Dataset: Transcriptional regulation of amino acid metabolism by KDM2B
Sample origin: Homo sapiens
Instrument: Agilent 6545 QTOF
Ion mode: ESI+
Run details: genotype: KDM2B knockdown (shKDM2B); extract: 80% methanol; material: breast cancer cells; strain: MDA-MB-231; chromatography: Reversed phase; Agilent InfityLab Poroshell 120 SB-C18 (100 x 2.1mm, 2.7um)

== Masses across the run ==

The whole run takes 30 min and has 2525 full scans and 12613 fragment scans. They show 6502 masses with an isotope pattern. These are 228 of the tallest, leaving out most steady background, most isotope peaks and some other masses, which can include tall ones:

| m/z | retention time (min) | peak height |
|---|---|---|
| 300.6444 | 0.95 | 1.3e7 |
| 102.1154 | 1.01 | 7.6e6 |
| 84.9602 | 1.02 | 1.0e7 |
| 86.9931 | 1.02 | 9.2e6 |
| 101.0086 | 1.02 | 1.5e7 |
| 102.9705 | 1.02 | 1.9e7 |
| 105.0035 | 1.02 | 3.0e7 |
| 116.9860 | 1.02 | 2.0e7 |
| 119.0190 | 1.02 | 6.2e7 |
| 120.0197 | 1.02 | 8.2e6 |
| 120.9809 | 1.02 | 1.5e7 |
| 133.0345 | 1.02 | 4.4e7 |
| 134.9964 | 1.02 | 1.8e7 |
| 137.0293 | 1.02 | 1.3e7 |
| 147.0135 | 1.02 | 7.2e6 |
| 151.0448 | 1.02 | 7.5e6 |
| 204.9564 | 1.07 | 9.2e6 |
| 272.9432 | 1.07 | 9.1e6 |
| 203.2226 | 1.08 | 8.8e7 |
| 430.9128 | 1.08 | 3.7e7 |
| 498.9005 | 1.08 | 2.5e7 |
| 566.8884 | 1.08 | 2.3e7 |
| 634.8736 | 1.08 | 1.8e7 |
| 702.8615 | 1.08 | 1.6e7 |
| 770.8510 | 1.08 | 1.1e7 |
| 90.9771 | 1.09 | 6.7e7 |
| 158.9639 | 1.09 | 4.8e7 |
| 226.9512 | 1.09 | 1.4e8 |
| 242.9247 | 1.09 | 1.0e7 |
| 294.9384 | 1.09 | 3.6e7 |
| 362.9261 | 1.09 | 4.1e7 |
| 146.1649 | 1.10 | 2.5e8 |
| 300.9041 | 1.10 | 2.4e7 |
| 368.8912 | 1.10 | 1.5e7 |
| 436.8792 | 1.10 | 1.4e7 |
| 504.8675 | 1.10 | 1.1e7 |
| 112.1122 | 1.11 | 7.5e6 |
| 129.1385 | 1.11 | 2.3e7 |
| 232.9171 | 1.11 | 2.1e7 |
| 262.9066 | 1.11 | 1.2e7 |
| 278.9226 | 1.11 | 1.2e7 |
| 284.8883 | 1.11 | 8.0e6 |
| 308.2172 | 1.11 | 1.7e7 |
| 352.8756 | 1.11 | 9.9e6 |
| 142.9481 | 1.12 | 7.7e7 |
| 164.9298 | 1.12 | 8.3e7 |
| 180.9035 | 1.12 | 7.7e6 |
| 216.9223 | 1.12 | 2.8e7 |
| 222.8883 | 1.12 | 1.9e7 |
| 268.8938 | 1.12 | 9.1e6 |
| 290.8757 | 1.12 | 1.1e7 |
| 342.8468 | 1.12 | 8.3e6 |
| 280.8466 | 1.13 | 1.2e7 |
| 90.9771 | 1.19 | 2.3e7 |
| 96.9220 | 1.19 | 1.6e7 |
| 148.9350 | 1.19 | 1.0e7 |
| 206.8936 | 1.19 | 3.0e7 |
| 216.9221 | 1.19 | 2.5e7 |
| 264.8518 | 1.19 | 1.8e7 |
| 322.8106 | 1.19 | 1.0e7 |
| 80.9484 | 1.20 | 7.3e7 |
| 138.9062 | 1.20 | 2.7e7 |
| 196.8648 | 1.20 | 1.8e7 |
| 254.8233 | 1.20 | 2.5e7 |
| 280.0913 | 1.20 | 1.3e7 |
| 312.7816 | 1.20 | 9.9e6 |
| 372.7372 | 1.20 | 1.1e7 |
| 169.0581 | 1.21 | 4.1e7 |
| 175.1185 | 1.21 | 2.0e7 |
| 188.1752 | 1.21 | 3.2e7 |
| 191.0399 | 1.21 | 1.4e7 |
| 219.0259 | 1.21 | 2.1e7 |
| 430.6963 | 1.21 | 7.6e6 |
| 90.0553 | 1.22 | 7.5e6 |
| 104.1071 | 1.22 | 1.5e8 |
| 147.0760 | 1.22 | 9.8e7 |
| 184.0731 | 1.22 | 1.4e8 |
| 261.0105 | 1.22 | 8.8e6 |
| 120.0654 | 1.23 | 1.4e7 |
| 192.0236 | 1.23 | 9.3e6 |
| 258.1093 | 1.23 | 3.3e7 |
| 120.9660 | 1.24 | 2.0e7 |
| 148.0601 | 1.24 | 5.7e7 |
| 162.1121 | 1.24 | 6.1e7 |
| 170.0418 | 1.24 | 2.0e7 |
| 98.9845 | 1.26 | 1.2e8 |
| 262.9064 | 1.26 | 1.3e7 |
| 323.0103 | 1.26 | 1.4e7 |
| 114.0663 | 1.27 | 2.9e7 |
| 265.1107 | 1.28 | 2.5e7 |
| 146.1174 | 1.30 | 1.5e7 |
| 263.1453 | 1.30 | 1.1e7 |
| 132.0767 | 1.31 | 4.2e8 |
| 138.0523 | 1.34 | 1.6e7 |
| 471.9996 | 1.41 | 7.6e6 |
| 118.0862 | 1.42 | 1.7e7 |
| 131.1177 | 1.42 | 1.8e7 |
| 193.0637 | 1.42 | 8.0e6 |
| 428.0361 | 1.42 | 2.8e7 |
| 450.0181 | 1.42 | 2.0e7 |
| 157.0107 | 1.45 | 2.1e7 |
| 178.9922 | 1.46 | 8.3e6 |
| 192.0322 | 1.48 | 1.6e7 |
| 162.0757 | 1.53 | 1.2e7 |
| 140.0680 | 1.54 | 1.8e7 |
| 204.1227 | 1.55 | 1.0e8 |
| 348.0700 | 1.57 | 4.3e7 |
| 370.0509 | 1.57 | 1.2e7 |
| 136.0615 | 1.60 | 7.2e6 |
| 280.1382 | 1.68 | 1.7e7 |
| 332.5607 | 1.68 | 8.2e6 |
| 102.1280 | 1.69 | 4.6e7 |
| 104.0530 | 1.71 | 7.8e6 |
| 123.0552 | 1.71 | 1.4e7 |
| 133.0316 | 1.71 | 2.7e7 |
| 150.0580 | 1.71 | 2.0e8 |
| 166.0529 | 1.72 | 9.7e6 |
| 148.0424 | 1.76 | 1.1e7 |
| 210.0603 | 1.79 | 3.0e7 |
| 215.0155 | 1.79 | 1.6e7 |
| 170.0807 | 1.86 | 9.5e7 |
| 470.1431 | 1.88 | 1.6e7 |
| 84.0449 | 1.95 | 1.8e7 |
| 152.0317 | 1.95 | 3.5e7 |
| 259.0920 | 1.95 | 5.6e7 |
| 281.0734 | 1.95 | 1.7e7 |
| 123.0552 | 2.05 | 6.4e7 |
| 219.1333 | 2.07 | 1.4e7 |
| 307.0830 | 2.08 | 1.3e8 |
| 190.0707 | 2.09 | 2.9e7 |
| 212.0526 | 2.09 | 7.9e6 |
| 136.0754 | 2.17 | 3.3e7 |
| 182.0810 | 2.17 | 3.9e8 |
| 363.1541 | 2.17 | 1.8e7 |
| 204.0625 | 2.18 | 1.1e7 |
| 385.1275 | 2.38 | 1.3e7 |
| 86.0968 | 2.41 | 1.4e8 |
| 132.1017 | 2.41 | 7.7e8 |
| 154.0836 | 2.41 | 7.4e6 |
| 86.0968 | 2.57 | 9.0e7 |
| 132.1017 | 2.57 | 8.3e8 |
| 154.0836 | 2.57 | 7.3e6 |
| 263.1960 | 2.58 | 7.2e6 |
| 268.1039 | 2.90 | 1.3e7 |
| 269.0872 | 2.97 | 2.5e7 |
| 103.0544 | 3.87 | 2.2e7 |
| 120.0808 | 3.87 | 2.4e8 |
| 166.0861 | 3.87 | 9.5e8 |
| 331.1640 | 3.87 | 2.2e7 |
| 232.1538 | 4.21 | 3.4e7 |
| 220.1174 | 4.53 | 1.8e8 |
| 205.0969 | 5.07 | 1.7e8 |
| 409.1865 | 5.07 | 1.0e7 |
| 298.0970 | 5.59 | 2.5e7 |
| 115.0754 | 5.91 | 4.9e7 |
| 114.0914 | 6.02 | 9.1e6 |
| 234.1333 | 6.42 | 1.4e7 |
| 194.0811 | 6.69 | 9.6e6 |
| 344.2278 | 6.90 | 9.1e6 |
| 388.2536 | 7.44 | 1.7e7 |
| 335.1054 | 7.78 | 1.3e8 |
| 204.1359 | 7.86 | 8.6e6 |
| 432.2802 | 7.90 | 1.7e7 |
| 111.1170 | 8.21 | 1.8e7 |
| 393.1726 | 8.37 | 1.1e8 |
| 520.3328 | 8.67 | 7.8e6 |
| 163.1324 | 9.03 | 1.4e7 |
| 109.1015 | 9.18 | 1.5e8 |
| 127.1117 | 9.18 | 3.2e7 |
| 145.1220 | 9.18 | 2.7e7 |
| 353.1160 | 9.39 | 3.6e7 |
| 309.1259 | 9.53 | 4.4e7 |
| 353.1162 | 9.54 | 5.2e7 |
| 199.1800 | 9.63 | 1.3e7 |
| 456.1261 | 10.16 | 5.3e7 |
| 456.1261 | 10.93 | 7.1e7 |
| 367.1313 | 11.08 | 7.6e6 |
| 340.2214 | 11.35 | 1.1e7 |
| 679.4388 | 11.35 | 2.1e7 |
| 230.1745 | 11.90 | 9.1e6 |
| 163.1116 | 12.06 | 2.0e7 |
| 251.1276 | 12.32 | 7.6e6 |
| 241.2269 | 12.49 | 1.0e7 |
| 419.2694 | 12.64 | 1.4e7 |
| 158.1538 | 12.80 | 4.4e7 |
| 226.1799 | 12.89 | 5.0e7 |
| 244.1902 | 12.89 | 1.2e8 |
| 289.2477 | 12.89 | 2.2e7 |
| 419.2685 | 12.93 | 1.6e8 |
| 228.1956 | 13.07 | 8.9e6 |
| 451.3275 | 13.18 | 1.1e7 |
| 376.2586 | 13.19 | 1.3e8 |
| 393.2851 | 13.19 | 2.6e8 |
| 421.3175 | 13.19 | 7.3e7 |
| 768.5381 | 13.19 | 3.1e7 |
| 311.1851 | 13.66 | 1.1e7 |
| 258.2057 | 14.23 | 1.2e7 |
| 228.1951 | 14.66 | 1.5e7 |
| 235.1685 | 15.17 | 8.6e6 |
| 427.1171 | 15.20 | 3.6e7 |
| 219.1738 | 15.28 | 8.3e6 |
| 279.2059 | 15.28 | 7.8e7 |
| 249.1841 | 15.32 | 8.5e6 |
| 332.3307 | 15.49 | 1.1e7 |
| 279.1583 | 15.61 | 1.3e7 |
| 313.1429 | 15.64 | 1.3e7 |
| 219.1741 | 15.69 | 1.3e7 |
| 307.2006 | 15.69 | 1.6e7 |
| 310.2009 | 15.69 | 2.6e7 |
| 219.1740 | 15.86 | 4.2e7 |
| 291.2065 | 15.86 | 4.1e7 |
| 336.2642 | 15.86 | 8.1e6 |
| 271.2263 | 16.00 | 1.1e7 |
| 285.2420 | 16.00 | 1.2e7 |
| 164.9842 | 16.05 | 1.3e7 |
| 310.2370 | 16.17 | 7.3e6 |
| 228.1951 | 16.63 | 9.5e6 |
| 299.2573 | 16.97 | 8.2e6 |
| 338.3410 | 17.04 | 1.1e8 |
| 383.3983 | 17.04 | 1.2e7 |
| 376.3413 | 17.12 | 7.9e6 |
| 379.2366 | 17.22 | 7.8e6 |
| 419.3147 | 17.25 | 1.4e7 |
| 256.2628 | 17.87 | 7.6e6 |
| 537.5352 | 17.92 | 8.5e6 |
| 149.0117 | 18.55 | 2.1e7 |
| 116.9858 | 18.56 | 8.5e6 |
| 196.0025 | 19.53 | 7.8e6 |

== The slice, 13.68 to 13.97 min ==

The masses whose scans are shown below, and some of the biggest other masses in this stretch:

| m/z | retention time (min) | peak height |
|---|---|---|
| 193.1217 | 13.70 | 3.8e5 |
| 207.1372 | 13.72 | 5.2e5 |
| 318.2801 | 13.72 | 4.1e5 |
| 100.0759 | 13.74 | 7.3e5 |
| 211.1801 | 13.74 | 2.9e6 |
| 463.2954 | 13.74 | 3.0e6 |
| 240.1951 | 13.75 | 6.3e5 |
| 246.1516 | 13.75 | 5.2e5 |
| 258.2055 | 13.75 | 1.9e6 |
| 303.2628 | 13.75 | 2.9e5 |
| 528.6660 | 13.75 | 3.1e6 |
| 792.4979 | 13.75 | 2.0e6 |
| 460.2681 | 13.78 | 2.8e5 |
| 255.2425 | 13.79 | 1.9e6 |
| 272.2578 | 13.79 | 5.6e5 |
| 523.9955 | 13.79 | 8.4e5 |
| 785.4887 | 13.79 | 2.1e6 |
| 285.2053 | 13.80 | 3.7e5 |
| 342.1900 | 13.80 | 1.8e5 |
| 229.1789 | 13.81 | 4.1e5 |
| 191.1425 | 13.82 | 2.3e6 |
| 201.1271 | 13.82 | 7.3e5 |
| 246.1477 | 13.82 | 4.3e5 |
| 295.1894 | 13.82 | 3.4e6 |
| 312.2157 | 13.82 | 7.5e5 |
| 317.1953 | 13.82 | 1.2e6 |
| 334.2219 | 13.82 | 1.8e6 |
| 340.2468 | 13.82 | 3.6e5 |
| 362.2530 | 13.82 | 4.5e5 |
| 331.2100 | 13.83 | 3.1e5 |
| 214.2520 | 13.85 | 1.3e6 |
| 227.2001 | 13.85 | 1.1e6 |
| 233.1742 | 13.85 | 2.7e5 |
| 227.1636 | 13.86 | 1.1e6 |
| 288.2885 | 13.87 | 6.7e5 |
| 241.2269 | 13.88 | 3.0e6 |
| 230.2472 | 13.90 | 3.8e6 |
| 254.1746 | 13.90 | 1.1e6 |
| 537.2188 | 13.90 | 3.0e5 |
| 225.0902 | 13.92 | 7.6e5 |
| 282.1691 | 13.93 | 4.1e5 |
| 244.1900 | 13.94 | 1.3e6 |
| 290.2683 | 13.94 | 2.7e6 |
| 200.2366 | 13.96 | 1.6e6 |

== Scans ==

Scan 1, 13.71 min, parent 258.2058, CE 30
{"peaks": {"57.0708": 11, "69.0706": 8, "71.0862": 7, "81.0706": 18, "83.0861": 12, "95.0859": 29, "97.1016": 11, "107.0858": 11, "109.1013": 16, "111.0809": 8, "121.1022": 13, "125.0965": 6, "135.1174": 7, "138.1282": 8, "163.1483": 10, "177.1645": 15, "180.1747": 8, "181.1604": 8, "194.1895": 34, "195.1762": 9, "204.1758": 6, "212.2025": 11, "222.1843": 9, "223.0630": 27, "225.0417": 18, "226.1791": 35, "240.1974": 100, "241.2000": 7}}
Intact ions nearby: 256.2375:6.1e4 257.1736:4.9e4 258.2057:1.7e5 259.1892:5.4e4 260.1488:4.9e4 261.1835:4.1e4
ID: Ion C14H28NO3+, likely [M+H]+ of C14H27NO3; structure open. Class: Fatty Acyls.
Annotated peaks:
- 240.1974 C14H26NO2+
- 212.2025 C13H26NO+
- 204.1758 C14H22N+
- 180.1747 C12H22N+
- 177.1645 C13H21+
- 163.1483 C12H19+
- 138.1282 C9H16N+
- 135.1174 C10H15+
- 125.0965 C8H13O+
- 121.1022 C9H13+
- 111.0809 C7H11O+
- 109.1013 C8H13+
- 107.0858 C8H11+
- 97.1016 C7H13+
- 95.0859 C7H11+
- 83.0861 C6H11+
- 81.0706 C6H9+
- 71.0862 C5H11+
- 69.0706 C5H9+
- 57.0708 C4H9+
Ranked candidates for C14H27NO3 [M+H]+:
- 14-amino-14-oxotetradecanoic acid, NC(=O)CCCCCCCCCCCCC(=O)O (in silico), p=16%
- not listed, p=84%

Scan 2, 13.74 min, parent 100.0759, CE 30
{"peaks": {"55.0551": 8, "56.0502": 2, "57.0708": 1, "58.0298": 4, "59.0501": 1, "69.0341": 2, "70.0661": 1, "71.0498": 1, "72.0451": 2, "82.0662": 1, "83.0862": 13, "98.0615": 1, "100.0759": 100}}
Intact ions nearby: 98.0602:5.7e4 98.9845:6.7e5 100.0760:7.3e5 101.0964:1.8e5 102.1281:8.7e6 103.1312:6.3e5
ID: Ion formula probably C5H10NO+.
Annotated peaks:
- 100.0759 C5H10NO+ (precursor)
- 82.0662 C5H8N+
- 72.0451 C3H6NO+
- 71.0498 C4H7O+
- 70.0661 C4H8N+
- 69.0341 C4H5O+
- 59.0501 C3H7O+
- 58.0298 C2H4NO+
- 57.0708 C4H9+
- 56.0502 C3H6N+
- 55.0551 C4H7+

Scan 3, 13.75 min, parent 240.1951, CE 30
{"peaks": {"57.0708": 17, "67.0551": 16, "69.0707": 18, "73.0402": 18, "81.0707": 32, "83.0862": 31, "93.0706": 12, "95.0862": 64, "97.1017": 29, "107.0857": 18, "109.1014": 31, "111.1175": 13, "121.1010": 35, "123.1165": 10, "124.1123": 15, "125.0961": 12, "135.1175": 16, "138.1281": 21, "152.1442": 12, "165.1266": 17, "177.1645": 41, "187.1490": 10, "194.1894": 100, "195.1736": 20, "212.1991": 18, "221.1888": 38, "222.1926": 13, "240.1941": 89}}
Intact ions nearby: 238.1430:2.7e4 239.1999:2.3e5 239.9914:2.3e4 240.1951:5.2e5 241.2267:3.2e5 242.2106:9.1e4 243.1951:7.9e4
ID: Elutes with scan 1, and together they fit one molecule, C14H27NO3, as [M+H]+ there and [M+H-H2O]+ here. Going by this scan only: By mass alone: 152.1442 C10H18N+, 138.1281 C9H16N+, 135.1175 C10H15+, 125.0961 C8H13O+, 124.1123 C8H14N+, 111.1175 C8H15+, 109.1014 C8H13+, 107.0857 C8H11+, 97.1017 C7H13+, 95.0862 C7H11+, 93.0706 C7H9+, 83.0862 C6H11+.

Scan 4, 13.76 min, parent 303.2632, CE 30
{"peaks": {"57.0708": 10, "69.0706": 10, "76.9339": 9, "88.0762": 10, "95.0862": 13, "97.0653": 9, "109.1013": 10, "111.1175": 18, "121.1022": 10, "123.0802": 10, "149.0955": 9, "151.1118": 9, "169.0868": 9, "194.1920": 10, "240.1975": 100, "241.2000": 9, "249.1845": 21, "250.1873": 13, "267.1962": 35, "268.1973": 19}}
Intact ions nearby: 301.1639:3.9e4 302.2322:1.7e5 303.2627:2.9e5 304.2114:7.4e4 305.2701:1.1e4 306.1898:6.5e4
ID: By mass alone: 111.1175 C8H15+, 97.0653 C6H9O+, 95.0862 C7H11+, 88.0762 C4H10NO+, 69.0706 C5H9+.

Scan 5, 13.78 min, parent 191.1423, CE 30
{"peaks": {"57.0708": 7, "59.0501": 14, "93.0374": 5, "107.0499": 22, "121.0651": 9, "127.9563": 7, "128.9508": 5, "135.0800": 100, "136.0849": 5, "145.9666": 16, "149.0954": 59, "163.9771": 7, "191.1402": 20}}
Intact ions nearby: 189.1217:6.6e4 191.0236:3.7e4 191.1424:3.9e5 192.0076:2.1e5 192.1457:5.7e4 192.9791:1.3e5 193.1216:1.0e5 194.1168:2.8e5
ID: The ion is C13H19O+. A better scan would help confirm this.
Annotated peaks:
- 135.0800 C9H11O+
- 121.0651 C8H9O+
- 107.0499 C7H7O+
- 59.0501 C3H7O+
- 57.0708 C4H9+

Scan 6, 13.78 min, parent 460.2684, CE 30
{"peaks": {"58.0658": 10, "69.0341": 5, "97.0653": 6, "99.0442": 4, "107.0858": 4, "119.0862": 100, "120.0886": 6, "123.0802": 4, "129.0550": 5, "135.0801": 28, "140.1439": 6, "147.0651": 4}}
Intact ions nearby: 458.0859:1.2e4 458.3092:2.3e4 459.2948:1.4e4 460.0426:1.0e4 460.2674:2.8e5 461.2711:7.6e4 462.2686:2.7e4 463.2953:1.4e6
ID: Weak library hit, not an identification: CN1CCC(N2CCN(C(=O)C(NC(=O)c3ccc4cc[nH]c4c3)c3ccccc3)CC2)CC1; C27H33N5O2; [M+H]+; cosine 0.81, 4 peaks. Ranked ion formulas (unconfirmed): C26H38NO6+, score 0.76. Under C26H38NO6+: assigned product ions: 147.0651 C6H11O4+, 140.1439 C9H18N+, 135.0801 C9H11O+, 129.0550 C6H9O3+, 123.0802 C8H11O+, 119.0862 C9H11+, 107.0858 C8H11+, 99.0442 C5H7O2+, 97.0653 C6H9O+, 69.0341 C4H5O+, 58.0658 C3H8N+.

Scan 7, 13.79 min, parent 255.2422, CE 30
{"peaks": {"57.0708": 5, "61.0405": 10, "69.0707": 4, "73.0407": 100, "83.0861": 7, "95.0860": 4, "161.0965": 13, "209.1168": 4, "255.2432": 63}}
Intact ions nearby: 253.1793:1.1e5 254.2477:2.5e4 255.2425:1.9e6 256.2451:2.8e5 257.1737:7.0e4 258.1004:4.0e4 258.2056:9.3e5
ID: Ion formula probably C15H31N2O+. The call may need more than this one scan.
Annotated peaks:
- 255.2432 C15H31N2O+ (precursor)
- 95.0860 C7H11+
- 83.0861 C6H11+
- 73.0407 C2H5N2O+
- 69.0707 C5H9+
- 57.0708 C4H9+

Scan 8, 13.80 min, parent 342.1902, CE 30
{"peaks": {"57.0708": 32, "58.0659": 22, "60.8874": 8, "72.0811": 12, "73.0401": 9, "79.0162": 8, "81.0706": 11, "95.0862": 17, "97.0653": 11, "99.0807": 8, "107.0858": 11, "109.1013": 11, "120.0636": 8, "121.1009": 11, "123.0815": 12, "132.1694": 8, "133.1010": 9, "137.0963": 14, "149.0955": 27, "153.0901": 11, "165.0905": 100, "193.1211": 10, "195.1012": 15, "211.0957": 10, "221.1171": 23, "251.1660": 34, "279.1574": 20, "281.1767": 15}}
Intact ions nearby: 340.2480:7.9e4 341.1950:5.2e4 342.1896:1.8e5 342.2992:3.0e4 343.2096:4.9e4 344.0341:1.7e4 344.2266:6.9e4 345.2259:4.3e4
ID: Ion formula probably C17H28NO6+.

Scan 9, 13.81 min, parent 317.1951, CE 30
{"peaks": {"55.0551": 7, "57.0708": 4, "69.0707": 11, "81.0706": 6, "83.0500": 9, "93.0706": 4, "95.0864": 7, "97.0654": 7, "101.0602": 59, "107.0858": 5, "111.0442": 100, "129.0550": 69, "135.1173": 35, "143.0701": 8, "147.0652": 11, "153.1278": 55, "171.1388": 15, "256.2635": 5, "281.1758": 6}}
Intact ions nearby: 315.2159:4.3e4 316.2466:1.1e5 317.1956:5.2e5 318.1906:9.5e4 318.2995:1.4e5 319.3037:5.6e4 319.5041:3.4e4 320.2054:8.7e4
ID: Ion C16H29O6+, likely [M+H]+ of C16H28O6; structure open.
Annotated peaks:
- 281.1758 C16H25O4+
- 171.1388 C10H19O2+
- 153.1278 C10H17O+
- 147.0652 C6H11O4+
- 143.0701 C7H11O3+
- 135.1173 C10H15+
- 129.0550 C6H9O3+
- 111.0442 C6H7O2+
- 107.0858 C8H11+
- 101.0602 C5H9O2+
- 97.0654 C6H9O+
- 95.0864 C7H11+
- 93.0706 C7H9+
- 83.0500 C5H7O+
- 81.0706 C6H9+
- 69.0707 C5H9+
- 57.0708 C4H9+
- 55.0551 C4H7+

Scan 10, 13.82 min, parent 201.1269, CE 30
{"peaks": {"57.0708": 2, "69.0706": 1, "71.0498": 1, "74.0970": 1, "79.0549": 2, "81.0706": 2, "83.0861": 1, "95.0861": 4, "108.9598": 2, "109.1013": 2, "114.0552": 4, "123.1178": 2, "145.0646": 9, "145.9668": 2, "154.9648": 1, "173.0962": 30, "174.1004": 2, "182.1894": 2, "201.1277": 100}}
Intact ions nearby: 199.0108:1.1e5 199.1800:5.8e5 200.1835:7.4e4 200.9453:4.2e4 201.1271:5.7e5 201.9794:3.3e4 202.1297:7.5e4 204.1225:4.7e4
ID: Ion formula probably C14H17O+.
Annotated peaks:
- 201.1277 C14H17O+ (precursor)
- 173.0962 C12H13O+
- 145.0646 C10H9O+
- 109.1013 C8H13+
- 95.0861 C7H11+
- 83.0861 C6H11+
- 81.0706 C6H9+
- 79.0549 C6H7+
- 71.0498 C4H7O+
- 69.0706 C5H9+
- 57.0708 C4H9+

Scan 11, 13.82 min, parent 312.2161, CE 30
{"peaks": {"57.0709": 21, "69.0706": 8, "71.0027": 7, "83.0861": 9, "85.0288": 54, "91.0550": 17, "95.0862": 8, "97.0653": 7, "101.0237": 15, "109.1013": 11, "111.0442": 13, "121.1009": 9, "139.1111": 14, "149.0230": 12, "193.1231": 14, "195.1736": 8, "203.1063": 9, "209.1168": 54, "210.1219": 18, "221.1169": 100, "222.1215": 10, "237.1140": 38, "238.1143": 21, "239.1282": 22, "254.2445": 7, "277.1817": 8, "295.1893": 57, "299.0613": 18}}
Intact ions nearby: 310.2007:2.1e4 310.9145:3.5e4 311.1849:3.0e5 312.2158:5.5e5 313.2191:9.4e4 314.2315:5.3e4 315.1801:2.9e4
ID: Ion C17H30NO4+, likely [M+NH4]+ of C17H26O4; structure open.

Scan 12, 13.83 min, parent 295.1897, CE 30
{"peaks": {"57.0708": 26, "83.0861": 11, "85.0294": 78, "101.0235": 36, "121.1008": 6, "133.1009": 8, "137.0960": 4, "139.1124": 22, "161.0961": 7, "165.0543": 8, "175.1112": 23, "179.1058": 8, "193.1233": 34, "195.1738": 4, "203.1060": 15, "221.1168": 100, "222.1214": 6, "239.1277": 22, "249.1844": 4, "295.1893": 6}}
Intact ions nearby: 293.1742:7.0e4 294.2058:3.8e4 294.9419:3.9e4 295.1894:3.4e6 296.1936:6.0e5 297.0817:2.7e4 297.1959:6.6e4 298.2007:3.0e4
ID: Comes out with scan 11, and the two masses fit one molecule, C17H26O4, as [M+NH4]+ there and [M+H]+ here. The ion is then C17H27O4+.
Annotated peaks:
- 295.1893 C17H27O4+ (precursor)
- 239.1277 C13H19O4+
- 193.1233 C12H17O2+
- 165.0543 C9H9O3+
- 161.0961 C11H13O+
- 139.1124 C9H15O+
- 137.0960 C9H13O+
- 133.1009 C10H13+
- 121.1008 C9H13+
- 101.0235 C4H5O3+
- 85.0294 C4H5O2+
- 83.0861 C6H11+
- 57.0708 C4H9+

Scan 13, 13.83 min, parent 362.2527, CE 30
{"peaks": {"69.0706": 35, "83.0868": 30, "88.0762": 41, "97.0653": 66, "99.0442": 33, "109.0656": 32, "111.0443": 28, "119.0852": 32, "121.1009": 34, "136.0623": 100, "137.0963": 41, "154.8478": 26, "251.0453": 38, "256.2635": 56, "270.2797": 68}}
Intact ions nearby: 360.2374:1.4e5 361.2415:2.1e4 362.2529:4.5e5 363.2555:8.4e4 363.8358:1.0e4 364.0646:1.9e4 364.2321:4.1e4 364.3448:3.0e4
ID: Ion formula probably C18H36NO6+. A better scan would help confirm this.
Annotated peaks:
- 256.2635 C16H34NO+
- 137.0963 C9H13O+
- 121.1009 C9H13+
- 119.0852 C9H11+
- 111.0443 C6H7O2+
- 109.0656 C7H9O+
- 99.0442 C5H7O2+
- 97.0653 C6H9O+
- 88.0762 C4H10NO+
- 69.0706 C5H9+

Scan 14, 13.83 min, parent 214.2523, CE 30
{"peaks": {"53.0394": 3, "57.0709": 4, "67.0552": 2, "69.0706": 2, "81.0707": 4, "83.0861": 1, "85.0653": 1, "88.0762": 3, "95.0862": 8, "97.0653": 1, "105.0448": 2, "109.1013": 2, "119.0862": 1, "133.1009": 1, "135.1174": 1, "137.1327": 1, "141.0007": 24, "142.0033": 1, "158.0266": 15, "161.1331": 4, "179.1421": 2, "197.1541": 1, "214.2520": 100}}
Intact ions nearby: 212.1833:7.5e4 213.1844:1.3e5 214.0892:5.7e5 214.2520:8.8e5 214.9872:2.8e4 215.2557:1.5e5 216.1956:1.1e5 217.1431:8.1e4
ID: No annotation.

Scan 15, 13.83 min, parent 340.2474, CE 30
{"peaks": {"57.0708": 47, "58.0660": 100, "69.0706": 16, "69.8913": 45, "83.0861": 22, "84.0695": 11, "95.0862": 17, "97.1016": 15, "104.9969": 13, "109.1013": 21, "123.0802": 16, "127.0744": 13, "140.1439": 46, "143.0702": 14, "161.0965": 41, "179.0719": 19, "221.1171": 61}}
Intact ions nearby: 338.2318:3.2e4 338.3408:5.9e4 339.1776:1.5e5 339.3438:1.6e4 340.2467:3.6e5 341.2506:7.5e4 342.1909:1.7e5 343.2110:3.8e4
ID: The ion is C19H34NO4+.
Annotated peaks:
- 161.0965 C11H13O+
- 143.0702 C7H11O3+
- 123.0802 C8H11O+
- 109.1013 C8H13+
- 97.1016 C7H13+
- 95.0862 C7H11+
- 83.0861 C6H11+
- 69.0706 C5H9+
- 57.0708 C4H9+

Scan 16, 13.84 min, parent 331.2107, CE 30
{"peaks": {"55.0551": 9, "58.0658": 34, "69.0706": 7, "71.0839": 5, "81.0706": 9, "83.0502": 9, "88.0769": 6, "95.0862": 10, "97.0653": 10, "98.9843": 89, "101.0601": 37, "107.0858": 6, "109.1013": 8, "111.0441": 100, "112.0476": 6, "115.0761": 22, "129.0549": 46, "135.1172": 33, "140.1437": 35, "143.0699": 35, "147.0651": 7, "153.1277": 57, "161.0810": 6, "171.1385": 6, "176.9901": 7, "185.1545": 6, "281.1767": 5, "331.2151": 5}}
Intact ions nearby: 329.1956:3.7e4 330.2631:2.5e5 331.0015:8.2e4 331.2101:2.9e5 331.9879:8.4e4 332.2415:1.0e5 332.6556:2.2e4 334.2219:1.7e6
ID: Ion C17H31O6+, likely [M+H]+ of C17H30O6; structure open. Class: Fatty Acyls.
Annotated peaks:
- 331.2151 C17H31O6+ (precursor)
- 185.1545 C11H21O2+
- 171.1385 C10H19O2+
- 161.0810 C7H13O4+
- 153.1277 C10H17O+
- 147.0651 C6H11O4+
- 143.0699 C7H11O3+
- 135.1172 C10H15+
- 129.0549 C6H9O3+
- 115.0761 C6H11O2+
- 111.0441 C6H7O2+
- 109.1013 C8H13+
- 107.0858 C8H11+
- 101.0601 C5H9O2+
- 97.0653 C6H9O+
- 95.0862 C7H11+
- 83.0502 C5H7O+
- 81.0706 C6H9+
- 69.0706 C5H9+
- 55.0551 C4H7+

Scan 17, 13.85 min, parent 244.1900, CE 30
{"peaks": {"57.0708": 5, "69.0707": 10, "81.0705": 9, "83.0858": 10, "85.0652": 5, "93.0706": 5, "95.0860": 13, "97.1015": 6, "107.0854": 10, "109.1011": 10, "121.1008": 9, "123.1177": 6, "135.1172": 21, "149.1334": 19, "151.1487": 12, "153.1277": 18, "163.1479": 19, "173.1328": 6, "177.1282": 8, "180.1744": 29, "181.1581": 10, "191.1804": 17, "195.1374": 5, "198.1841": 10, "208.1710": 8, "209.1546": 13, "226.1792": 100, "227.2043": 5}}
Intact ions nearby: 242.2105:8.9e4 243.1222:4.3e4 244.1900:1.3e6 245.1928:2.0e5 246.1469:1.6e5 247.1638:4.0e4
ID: Ion C13H26NO3+, likely [M+H]+ of C13H25NO3; structure open. Class: Fatty Acyls.
Annotated peaks:
- 209.1546 C13H21O2+
- 208.1710 C13H22NO+
- 180.1744 C12H22N+
- 177.1282 C12H17O+
- 173.1328 C13H17+
- 163.1479 C12H19+
- 153.1277 C10H17O+
- 151.1487 C11H19+
- 149.1334 C11H17+
- 135.1172 C10H15+
- 123.1177 C9H15+
- 121.1008 C9H13+
- 109.1011 C8H13+
- 107.0854 C8H11+
- 97.1015 C7H13+
- 95.0860 C7H11+
- 93.0706 C7H9+
- 85.0652 C5H9O+
- 83.0858 C6H11+
- 81.0705 C6H9+
- 69.0707 C5H9+
- 57.0708 C4H9+
Ranked candidates for C13H25NO3 [M+H]+:
- 13-amino-13-oxotridecanoic acid, NC(=O)CCCCCCCCCCCC(=O)O (in silico), p=21%
- not listed, p=79%

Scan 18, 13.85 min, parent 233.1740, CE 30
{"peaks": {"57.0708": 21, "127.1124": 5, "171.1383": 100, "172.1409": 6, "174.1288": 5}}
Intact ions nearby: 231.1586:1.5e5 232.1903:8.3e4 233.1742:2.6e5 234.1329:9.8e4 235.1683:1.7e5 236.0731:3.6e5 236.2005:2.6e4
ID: [M+H]+ of C12H24O4; best candidate, uncertain: 2-(2-hydroxyethoxy)ethyl octanoate, CCCCCCCC(=O)OCCOCCO. Class: Fatty Acyls.
Annotated peaks:
- 171.1383 C10H19O2+
- 127.1124 C8H15O+
- 57.0708 C4H9+
Ranked candidates for C12H24O4 [M+H]+:
- 2-(2-hydroxyethoxy)ethyl octanoate, CCCCCCCC(=O)OCCOCCO, p=59%
- not listed, p=41%

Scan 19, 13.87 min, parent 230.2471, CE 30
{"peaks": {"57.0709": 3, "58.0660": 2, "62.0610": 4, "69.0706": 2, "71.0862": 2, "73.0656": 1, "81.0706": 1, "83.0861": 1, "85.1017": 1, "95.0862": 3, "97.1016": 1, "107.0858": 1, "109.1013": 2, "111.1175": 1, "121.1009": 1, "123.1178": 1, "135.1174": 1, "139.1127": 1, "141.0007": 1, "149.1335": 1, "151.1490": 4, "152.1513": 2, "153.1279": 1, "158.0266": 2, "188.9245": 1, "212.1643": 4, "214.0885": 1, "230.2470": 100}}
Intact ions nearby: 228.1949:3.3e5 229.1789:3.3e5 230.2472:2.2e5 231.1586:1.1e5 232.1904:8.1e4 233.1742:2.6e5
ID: By mass alone: 85.1017 C6H13+, 71.0862 C5H11+.

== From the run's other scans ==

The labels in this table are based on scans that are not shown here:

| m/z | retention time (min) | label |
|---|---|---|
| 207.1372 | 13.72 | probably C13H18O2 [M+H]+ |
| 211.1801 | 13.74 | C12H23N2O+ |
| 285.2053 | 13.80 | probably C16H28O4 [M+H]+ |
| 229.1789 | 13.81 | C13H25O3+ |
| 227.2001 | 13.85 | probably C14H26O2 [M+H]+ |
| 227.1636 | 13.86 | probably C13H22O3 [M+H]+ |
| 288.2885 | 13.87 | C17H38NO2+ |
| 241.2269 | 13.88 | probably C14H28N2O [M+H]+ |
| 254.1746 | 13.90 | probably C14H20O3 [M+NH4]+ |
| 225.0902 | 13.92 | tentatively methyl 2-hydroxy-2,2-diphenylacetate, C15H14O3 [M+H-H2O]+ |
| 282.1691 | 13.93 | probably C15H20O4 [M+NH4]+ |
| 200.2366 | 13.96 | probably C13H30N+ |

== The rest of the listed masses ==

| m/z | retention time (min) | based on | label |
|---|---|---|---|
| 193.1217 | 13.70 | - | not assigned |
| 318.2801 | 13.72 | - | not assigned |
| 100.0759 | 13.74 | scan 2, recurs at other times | tentatively C5H10NO+ (perhaps background, or a peak's tail) |
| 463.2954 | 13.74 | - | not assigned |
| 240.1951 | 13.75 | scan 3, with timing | probably [M+H-H2O]+ of the molecule that gives 258.2055 (C14H27NO3) |
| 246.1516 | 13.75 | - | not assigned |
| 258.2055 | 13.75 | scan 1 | probably C14H27NO3 [M+H]+ |
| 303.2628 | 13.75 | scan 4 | not assigned |
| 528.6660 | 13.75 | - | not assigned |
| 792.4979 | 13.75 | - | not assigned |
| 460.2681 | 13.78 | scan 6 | not assigned |
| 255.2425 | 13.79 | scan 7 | tentatively C15H31N2O+ |
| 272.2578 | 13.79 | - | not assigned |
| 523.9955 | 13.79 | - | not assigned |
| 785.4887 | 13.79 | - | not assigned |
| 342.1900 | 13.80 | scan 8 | tentatively C17H28NO6+ |
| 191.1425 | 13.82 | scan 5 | probably C13H19O+ |
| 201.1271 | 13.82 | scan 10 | tentatively C14H17O+ |
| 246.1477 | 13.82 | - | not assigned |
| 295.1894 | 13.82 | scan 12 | probably C17H26O4 [M+H]+ |
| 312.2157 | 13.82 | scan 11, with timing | probably [M+NH4]+ of the molecule that gives 295.1894 (C17H26O4) |
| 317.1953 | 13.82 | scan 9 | probably C16H28O6 [M+H]+ |
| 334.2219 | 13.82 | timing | probably [M+NH4]+ of the molecule that gives 317.1953 (C16H28O6) |
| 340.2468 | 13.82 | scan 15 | C19H34NO4+ |
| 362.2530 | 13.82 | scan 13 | tentatively C18H36NO6+ |
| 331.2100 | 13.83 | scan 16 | probably C17H30O6 [M+H]+ |
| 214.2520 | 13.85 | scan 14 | not assigned |
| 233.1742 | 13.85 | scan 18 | tentatively 2-(2-hydroxyethoxy)ethyl octanoate, C12H24O4 [M+H]+, usually a lab contaminant |
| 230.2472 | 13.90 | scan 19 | not assigned |
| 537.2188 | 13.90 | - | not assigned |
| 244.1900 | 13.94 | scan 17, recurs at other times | probably C13H25NO3 [M+H]+ (perhaps background, or a peak's tail) |
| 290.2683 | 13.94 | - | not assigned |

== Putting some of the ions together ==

- At 13.75 min, 2 masses probably come from one molecule, C14H27NO3: 258.2055 [M+H]+ and 240.1951 [M+H-H2O]+.
- At 13.82 min, 2 masses probably come from one molecule, C17H26O4: 295.1894 [M+H]+ and 312.2157 [M+NH4]+.
- At 13.82 min, 2 masses probably come from one molecule, C16H28O6: 317.1953 [M+H]+ and 334.2219 [M+NH4]+.